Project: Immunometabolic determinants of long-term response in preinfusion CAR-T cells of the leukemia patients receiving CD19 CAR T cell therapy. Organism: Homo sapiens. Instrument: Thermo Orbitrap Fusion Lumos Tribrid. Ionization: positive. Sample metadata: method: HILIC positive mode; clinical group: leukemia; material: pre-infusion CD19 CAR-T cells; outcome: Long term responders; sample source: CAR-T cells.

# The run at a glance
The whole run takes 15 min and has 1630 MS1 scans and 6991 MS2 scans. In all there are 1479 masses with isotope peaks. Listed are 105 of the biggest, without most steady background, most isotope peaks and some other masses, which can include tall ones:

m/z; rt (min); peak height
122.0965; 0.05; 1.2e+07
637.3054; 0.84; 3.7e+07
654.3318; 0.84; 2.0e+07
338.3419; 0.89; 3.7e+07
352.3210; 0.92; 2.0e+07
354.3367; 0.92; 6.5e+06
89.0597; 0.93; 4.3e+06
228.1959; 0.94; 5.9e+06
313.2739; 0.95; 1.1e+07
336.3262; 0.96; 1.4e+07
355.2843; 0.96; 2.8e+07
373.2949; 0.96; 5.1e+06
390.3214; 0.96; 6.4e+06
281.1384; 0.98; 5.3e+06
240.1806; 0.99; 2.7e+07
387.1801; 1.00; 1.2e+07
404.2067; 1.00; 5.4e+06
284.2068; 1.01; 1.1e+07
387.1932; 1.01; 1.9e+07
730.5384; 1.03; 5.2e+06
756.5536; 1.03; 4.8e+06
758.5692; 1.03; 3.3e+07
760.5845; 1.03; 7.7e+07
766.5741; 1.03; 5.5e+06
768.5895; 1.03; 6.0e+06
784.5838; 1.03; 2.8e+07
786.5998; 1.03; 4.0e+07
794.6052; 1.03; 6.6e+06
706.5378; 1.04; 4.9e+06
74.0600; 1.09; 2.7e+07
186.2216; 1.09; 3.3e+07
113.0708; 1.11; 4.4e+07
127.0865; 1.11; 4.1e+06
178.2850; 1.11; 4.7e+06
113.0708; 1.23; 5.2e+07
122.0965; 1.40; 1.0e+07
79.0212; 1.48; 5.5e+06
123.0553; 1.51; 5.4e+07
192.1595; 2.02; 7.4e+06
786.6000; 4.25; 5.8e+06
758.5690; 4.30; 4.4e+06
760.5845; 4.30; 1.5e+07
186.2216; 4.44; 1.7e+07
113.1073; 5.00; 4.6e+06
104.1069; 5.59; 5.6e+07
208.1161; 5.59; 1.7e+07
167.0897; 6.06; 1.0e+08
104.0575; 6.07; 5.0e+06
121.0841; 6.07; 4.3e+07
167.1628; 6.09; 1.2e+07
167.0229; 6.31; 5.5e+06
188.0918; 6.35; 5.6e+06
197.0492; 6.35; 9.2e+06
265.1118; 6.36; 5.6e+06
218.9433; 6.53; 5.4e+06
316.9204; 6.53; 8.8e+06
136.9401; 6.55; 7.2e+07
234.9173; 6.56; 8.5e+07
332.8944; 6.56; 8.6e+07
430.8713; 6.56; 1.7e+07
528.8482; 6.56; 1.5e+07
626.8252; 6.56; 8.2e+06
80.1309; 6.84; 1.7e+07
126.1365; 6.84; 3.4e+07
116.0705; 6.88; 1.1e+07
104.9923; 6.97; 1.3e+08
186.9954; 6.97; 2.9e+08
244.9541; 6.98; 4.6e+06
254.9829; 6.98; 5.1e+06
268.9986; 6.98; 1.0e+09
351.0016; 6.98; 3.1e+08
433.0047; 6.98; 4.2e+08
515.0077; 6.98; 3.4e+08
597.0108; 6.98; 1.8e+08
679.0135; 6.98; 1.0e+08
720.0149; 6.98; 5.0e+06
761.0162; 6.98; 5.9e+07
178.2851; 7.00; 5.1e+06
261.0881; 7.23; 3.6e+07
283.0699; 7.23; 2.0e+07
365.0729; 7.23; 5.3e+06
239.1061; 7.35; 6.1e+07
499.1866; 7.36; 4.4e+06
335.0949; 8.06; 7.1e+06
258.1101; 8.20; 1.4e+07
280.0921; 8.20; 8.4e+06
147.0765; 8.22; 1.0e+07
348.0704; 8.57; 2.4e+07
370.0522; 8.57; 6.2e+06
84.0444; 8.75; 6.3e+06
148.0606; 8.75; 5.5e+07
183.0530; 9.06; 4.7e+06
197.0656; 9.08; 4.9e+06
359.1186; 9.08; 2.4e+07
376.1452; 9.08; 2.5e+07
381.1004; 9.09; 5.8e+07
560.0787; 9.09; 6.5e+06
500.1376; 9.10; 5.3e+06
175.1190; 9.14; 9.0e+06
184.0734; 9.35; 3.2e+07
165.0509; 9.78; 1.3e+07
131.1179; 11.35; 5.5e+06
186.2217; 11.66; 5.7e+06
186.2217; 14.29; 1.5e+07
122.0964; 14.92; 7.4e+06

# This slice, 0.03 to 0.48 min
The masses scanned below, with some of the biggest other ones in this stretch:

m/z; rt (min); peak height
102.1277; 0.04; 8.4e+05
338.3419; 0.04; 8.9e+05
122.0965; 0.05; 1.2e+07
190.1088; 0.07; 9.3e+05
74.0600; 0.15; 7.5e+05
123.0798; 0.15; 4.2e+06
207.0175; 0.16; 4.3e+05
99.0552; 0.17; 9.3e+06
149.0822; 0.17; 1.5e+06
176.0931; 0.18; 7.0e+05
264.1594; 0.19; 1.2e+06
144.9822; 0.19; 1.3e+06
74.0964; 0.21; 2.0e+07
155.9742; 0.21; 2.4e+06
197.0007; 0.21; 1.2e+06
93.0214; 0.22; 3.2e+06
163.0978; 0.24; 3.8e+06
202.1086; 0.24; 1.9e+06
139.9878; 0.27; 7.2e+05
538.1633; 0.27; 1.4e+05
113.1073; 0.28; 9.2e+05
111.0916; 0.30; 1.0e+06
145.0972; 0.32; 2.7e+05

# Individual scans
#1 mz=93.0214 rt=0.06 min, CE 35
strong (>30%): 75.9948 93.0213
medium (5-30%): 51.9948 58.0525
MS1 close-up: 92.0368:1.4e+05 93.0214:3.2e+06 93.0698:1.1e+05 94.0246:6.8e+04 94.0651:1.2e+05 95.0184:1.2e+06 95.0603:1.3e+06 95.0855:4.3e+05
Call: Tentatively N'-chloroethanimidamide, CC(N)=NCl (C2H5ClN2, [M+H]+). Confidence 0.52. Class: Organonitrogen compounds.
Peak assignments: 75.9948: C2H3ClN+ (NH3 lost) | 93.0213: precursor
Chance of each structure for C2H5ClN2 [M+H]+: 52% N'-chloroethanimidamide, CC(N)=NCl | 16% 2-chloroethanimidamide, N=C(N)CCl | 32% not listed

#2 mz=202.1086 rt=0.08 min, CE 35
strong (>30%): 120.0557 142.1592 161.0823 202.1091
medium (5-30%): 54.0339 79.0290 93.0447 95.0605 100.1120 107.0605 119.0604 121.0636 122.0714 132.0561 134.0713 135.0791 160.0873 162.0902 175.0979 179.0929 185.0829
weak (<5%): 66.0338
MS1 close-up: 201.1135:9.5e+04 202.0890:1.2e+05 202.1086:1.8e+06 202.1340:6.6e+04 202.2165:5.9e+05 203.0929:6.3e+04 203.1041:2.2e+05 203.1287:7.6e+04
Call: The ion is C10H12N5+. Confidence 0.97.
Peak assignments: 54.0339: C3H4N+ (C7H8N4 lost) | 66.0338: C4H4N+ (C6H8N4 lost) | 79.0290: C4H3N2+ (C6H9N3 lost) | 93.0447: C5H5N2+ (C5H7N3 lost) | 95.0605: C5H7N2+ (C5H5N3 lost) | 107.0605: C6H7N2+ (C4H5N3 lost) | 119.0604: C7H7N2+ (C3H5N3 lost) | 120.0557: C6H6N3+ (C4H6N2 lost) | 121.0636: C6H7N3+• | 122.0714: C6H8N3+ (C4H4N2 lost) | 132.0561: C7H6N3+ (C3H6N2 lost) | 134.0713: C7H8N3+ (C3H4N2 lost) | 160.0873: C9H10N3+ (CH2N2 lost) | 161.0823: C8H9N4+ (C2H3N lost) | 162.0902: C8H10N4+• | 175.0979: C9H11N4+ (HCN lost) | 185.0829: C10H9N4+ (NH3 lost) | 202.1091: precursor

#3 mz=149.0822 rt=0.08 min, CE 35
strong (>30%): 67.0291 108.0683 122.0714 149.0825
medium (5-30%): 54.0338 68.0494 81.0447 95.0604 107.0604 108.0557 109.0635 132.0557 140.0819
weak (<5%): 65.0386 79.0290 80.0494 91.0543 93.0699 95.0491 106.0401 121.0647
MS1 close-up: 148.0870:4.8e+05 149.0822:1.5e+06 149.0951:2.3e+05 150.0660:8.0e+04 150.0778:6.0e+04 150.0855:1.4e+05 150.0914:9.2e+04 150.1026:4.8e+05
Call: The ion is C7H9N4+. Confidence 1.00.
Peak assignments: 54.0338: C3H4N+ (C4H5N3 lost) | 67.0291: C3H3N2+ (C4H6N2 lost) | 68.0494: C4H6N+ (C3H3N3 lost) | 81.0447: C4H5N2+ (C3H4N2 lost) | 95.0604: C5H7N2+ (C2H2N2 lost) | 106.0401: C5H4N3+ (C2H5N lost) | 107.0604: C6H7N2+ (CH2N2 lost) | 108.0557: C5H6N3+ (C2H3N lost) | 108.0683: C6H8N2+• | 122.0714: C6H8N3+ (HCN lost) | 132.0557: C7H6N3+ (NH3 lost) | 149.0825: precursor

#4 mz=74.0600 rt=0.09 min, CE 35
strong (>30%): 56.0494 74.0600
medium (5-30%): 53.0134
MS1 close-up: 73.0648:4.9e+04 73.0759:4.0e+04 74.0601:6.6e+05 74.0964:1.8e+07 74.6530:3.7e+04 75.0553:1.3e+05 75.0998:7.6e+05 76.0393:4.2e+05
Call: Likely formula C3H7NO ([M+H]+, ion C3H8NO+). Confidence 0.98. The spectrum may be mixed.
Peak assignments: 56.0494: C3H6N+ (H2O lost) | 74.0600: precursor
Chance of each structure for C3H7NO [M+H]+: 27% N-Methylacetamide, CNC(C)=O | 11% Dimethylformamide, CN(C)C=O | 5% Propanamide, CCC(N)=O | 4% Oxazolidine, C1COCN1 | 3% Acetone oxime, CC(C)=NO | 50% not listed

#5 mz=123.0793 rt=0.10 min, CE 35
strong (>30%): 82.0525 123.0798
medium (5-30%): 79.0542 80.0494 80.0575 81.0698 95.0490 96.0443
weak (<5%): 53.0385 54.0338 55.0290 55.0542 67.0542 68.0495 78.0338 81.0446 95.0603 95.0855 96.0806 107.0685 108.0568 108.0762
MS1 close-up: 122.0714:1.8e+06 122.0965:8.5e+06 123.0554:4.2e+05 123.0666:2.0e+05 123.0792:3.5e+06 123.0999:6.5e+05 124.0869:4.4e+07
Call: Precursor loses CO to 95.0855, C2H4 to 95.0490, C2H2O to 81.0698. By mass alone: 95.0855 C7H11+, 95.0603 C5H7N2+, 95.0490 C6H7O+, 81.0698 C6H9+, 81.0446 C4H5N2+, 80.0494 C5H6N+, 79.0542 C6H7+, 78.0338 C5H4N+, 68.0495 C4H6N+, 67.0542 C5H7+, 55.0542 C4H7+, 55.0290 C2H3N2+, 54.0338 C3H4N+, 53.0385 C4H5+. No confident formula. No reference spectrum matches.

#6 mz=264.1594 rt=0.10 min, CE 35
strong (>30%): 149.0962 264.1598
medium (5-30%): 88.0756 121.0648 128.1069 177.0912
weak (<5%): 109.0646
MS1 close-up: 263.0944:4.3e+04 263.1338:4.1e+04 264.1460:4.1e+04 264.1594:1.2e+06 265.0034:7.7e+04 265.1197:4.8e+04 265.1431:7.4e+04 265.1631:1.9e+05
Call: The ion is C15H22NO3+. Confidence 1.00.
Peak assignments: 88.0756: C4H10NO+ (C11H12O2 lost) | 121.0648: C8H9O+ (C7H13NO2 lost) | 128.1069: C7H14NO+ (C8H8O2 lost) | 149.0962: C10H13O+ (C5H9NO2 lost) | 177.0912: C11H13O2+ (C4H9NO lost) | 264.1598: precursor

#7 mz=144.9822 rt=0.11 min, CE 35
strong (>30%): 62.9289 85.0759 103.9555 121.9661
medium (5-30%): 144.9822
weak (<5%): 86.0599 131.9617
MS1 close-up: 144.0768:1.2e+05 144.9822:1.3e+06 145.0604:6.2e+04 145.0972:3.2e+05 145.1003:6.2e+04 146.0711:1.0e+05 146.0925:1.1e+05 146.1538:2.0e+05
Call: Likely inorganic or metal-containing ion. A better scan would help confirm this. Confidence 0.78.

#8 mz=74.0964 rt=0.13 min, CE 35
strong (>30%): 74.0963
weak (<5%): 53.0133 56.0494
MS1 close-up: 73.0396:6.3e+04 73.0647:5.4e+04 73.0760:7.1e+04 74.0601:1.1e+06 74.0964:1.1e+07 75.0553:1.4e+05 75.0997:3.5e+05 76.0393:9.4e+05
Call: Ion formula probably C4H12N+. A better scan would help confirm this.

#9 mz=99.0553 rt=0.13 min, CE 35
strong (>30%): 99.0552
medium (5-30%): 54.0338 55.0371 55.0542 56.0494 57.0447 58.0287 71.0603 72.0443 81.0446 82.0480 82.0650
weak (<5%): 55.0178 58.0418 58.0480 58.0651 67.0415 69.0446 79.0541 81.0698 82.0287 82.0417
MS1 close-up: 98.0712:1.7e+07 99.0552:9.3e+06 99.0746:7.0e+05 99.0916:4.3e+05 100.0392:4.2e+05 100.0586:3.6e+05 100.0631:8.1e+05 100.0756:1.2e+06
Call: The ion is C4H7N2O+. Confidence 1.00.
Peak assignments: 54.0338: C3H4N+ (CH3NO lost) | 55.0178: C3H3O+ (CH4N2 lost) | 56.0494: C3H6N+ (HNCO lost) | 57.0447: C2H5N2+ (C2H2O lost) | 58.0287: C2H4NO+ (C2H3N lost) | 69.0446: C3H5N2+ (CH2O lost) | 71.0603: C3H7N2+ (CO lost) | 72.0443: C3H6NO+ (HCN lost) | 81.0446: C4H5N2+ (H2O lost) | 82.0287: C4H4NO+ (NH3 lost) | 99.0552: precursor

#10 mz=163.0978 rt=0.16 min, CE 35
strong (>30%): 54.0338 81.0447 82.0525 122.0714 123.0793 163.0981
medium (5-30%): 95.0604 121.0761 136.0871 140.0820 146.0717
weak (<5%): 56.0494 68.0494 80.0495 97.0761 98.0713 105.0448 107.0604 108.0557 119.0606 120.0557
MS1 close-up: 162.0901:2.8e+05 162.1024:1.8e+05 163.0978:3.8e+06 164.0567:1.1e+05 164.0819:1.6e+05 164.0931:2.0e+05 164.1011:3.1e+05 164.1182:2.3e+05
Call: The ion is C8H11N4+. Confidence 1.00.
Peak assignments: 54.0338: C3H4N+ (C5H7N3 lost) | 68.0494: C4H6N+ (C4H5N3 lost) | 81.0447: C4H5N2+ (C4H6N2 lost) | 95.0604: C5H7N2+ (C3H4N2 lost) | 97.0761: C5H9N2+ (C3H2N2 lost) | 105.0448: C6H5N2+ (C2H6N2 lost) | 119.0606: C7H7N2+ (CH4N2 lost) | 120.0557: C6H6N3+ (C2H5N lost) | 121.0761: C7H9N2+ (CH2N2 lost) | 122.0714: C6H8N3+ (C2H3N lost) | 123.0793: C6H9N3+• | 136.0871: C7H10N3+ (HCN lost) | 146.0717: C8H8N3+ (NH3 lost) | 163.0981: precursor

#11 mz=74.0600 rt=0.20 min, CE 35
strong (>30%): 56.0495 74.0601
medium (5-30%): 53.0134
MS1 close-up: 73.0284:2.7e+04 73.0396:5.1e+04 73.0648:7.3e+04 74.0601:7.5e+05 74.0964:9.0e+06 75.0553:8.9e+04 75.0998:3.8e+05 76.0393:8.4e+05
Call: Likely formula C3H7NO ([M+H]+, ion C3H8NO+). Confidence 0.98. The spectrum may be mixed.
Peak assignments: 56.0495: C3H6N+ (H2O lost) | 74.0601: precursor
Chance of each structure for C3H7NO [M+H]+: 27% N-Methylacetamide, CNC(C)=O | 11% Dimethylformamide, CN(C)C=O | 5% Propanamide, CCC(N)=O | 4% Oxazolidine, C1COCN1 | 3% Acetone oxime, CC(C)=NO | 50% not listed

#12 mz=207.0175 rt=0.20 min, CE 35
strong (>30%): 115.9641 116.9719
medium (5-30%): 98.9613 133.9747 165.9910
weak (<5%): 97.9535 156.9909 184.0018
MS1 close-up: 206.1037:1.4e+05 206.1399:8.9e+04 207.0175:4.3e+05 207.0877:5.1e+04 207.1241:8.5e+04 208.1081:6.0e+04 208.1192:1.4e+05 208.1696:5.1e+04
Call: Likely inorganic or metal-containing ion. Confidence 0.80.

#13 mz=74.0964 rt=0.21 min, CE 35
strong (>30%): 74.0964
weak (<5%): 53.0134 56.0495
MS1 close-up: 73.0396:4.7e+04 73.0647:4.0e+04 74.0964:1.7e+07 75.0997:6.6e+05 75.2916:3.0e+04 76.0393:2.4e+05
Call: Ion formula probably C4H12N+. A better scan would help confirm this.

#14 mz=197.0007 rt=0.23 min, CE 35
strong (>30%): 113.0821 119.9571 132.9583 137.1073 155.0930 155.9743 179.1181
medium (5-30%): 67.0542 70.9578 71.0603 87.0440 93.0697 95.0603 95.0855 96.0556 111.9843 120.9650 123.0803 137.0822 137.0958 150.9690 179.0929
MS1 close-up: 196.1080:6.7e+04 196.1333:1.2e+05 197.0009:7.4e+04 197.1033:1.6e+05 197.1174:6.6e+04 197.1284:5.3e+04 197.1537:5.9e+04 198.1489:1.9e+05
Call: No confident formula. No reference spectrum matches. The spectrum may be mixed.

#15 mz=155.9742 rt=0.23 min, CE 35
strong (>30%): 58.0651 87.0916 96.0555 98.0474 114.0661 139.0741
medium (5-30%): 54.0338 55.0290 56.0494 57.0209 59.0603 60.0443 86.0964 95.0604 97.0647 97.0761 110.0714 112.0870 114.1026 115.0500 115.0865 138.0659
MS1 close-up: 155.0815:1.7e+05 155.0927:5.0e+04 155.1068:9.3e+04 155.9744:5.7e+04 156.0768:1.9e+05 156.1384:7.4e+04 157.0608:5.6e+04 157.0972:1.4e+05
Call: No confident formula. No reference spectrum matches. The spectrum may be mixed.

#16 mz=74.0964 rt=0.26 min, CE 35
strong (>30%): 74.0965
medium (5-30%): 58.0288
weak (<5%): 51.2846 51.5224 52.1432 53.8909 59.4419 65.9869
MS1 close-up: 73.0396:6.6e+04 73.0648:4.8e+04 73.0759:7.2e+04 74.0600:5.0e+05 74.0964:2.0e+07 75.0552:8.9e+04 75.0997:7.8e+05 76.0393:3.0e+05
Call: The ion is C4H12N+. A better scan would help confirm this.

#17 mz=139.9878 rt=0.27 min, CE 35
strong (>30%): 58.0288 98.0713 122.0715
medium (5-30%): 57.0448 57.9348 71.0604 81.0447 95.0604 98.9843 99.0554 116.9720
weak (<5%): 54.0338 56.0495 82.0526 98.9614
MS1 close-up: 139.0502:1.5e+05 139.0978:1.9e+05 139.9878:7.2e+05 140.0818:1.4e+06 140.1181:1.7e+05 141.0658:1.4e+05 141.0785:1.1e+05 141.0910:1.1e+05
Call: No confident formula. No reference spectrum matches. The spectrum may be mixed.

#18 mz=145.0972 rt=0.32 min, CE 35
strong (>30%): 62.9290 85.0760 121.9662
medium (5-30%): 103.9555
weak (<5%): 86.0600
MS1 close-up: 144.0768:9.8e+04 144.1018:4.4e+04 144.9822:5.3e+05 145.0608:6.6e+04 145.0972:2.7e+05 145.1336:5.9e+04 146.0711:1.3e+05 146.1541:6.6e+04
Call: Likely formula C6H12N2O2 ([M+H]+, ion C6H13N2O2+). Much of the strong signal is not assigned to this ion. The spectrum may be mixed.

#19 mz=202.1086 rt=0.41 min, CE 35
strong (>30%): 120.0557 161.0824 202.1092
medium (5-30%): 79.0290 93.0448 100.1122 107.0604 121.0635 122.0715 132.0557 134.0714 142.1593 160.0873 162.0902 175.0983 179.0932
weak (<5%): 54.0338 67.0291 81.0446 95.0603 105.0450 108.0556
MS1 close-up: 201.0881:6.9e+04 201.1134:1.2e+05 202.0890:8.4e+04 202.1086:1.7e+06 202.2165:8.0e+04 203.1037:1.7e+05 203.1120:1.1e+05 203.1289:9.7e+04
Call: The ion is C10H12N5+. Confidence 0.99.
Peak assignments: 54.0338: C3H4N+ (C7H8N4 lost) | 79.0290: C4H3N2+ (C6H9N3 lost) | 93.0448: C5H5N2+ (C5H7N3 lost) | 95.0603: C5H7N2+ (C5H5N3 lost) | 105.0450: C6H5N2+ (C4H7N3 lost) | 107.0604: C6H7N2+ (C4H5N3 lost) | 108.0556: C5H6N3+ (C5H6N2 lost) | 120.0557: C6H6N3+ (C4H6N2 lost) | 121.0635: C6H7N3+• | 122.0715: C6H8N3+ (C4H4N2 lost) | 132.0557: C7H6N3+ (C3H6N2 lost) | 134.0714: C7H8N3+ (C3H4N2 lost) | 160.0873: C9H10N3+ (CH2N2 lost) | 161.0824: C8H9N4+ (C2H3N lost) | 162.0902: C8H10N4+• | 175.0983: C9H11N4+ (HCN lost) | 202.1092: precursor

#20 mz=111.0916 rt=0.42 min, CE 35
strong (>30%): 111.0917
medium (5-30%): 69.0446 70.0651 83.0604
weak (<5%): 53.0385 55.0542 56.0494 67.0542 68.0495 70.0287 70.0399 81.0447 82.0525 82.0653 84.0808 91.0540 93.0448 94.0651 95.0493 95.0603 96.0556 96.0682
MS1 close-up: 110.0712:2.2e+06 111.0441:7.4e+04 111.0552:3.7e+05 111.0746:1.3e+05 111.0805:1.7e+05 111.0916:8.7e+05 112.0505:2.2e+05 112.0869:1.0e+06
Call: The ion is C6H11N2+. Confidence 1.00.
Peak assignments: 55.0542: C4H7+ (C2H4N2 lost) | 56.0494: C3H6N+ (C3H5N lost) | 67.0542: C5H7+ (CH4N2 lost) | 68.0495: C4H6N+ (C2H5N lost) | 69.0446: C3H5N2+ (C3H6 lost) | 70.0651: C4H8N+ (C2H3N lost) | 81.0447: C4H5N2+ (C2H6 lost) | 82.0653: C5H8N+ (CH3N lost) | 83.0604: C4H7N2+ (C2H4 lost) | 94.0651: C6H8N+ (NH3 lost) | 95.0603: C5H7N2+ (CH4 lost) | 111.0917: precursor

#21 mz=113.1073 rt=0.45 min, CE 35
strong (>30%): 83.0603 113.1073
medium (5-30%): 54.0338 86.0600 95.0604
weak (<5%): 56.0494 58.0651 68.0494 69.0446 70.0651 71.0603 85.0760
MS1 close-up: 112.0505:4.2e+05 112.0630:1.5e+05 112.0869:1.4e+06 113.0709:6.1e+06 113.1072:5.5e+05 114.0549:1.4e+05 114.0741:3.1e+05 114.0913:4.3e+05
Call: Likely formula C6H12N2 ([M+H]+, ion C6H13N2+). Confidence 0.95.
Peak assignments: 54.0338: C3H4N+ (C3H9N lost) | 56.0494: C3H6N+ (C3H7N lost) | 83.0603: C4H7N2+ (C2H6 lost) | 85.0760: C4H9N2+ (C2H4 lost) | 113.1073: precursor

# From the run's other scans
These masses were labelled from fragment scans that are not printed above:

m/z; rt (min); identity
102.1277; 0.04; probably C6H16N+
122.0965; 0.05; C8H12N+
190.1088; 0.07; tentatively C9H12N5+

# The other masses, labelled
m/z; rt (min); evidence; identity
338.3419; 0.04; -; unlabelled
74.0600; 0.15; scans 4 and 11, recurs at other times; probably C3H7NO [M+H]+ (the spectrum may be mixed) (perhaps background, or a peak's tail)
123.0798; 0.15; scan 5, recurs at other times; unlabelled (perhaps background, or a peak's tail)
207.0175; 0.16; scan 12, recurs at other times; probably an inorganic or metal-containing ion (perhaps background, or a peak's tail)
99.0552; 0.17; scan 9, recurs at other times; C4H7N2O+ (perhaps background, or a peak's tail)
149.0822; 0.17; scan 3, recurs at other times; C7H9N4+ (perhaps background, or a peak's tail)
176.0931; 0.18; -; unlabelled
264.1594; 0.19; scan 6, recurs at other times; C15H22NO3+ (perhaps background, or a peak's tail)
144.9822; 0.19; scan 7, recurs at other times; probably an inorganic or metal-containing ion (perhaps background, or a peak's tail)
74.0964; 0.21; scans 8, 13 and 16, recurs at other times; tentatively C4H12N+ (perhaps background, or a peak's tail)
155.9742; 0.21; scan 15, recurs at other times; unlabelled (perhaps background, or a peak's tail)
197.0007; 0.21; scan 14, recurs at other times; unlabelled (perhaps background, or a peak's tail)
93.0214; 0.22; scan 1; tentatively N'-chloroethanimidamide, C2H5ClN2 [M+H]+
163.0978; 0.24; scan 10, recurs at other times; C8H11N4+ (perhaps background, or a peak's tail)
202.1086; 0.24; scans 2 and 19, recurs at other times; C10H12N5+ (perhaps background, or a peak's tail)
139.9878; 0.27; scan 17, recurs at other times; unlabelled (perhaps background, or a peak's tail)
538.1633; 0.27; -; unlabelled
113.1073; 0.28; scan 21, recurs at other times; probably C6H12N2 [M+H]+ (perhaps background, or a peak's tail)
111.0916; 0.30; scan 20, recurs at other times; C6H11N2+ (perhaps background, or a peak's tail)
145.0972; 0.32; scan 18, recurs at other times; probably C6H12N2O2 [M+H]+ (the spectrum may be mixed) (perhaps background, or a peak's tail)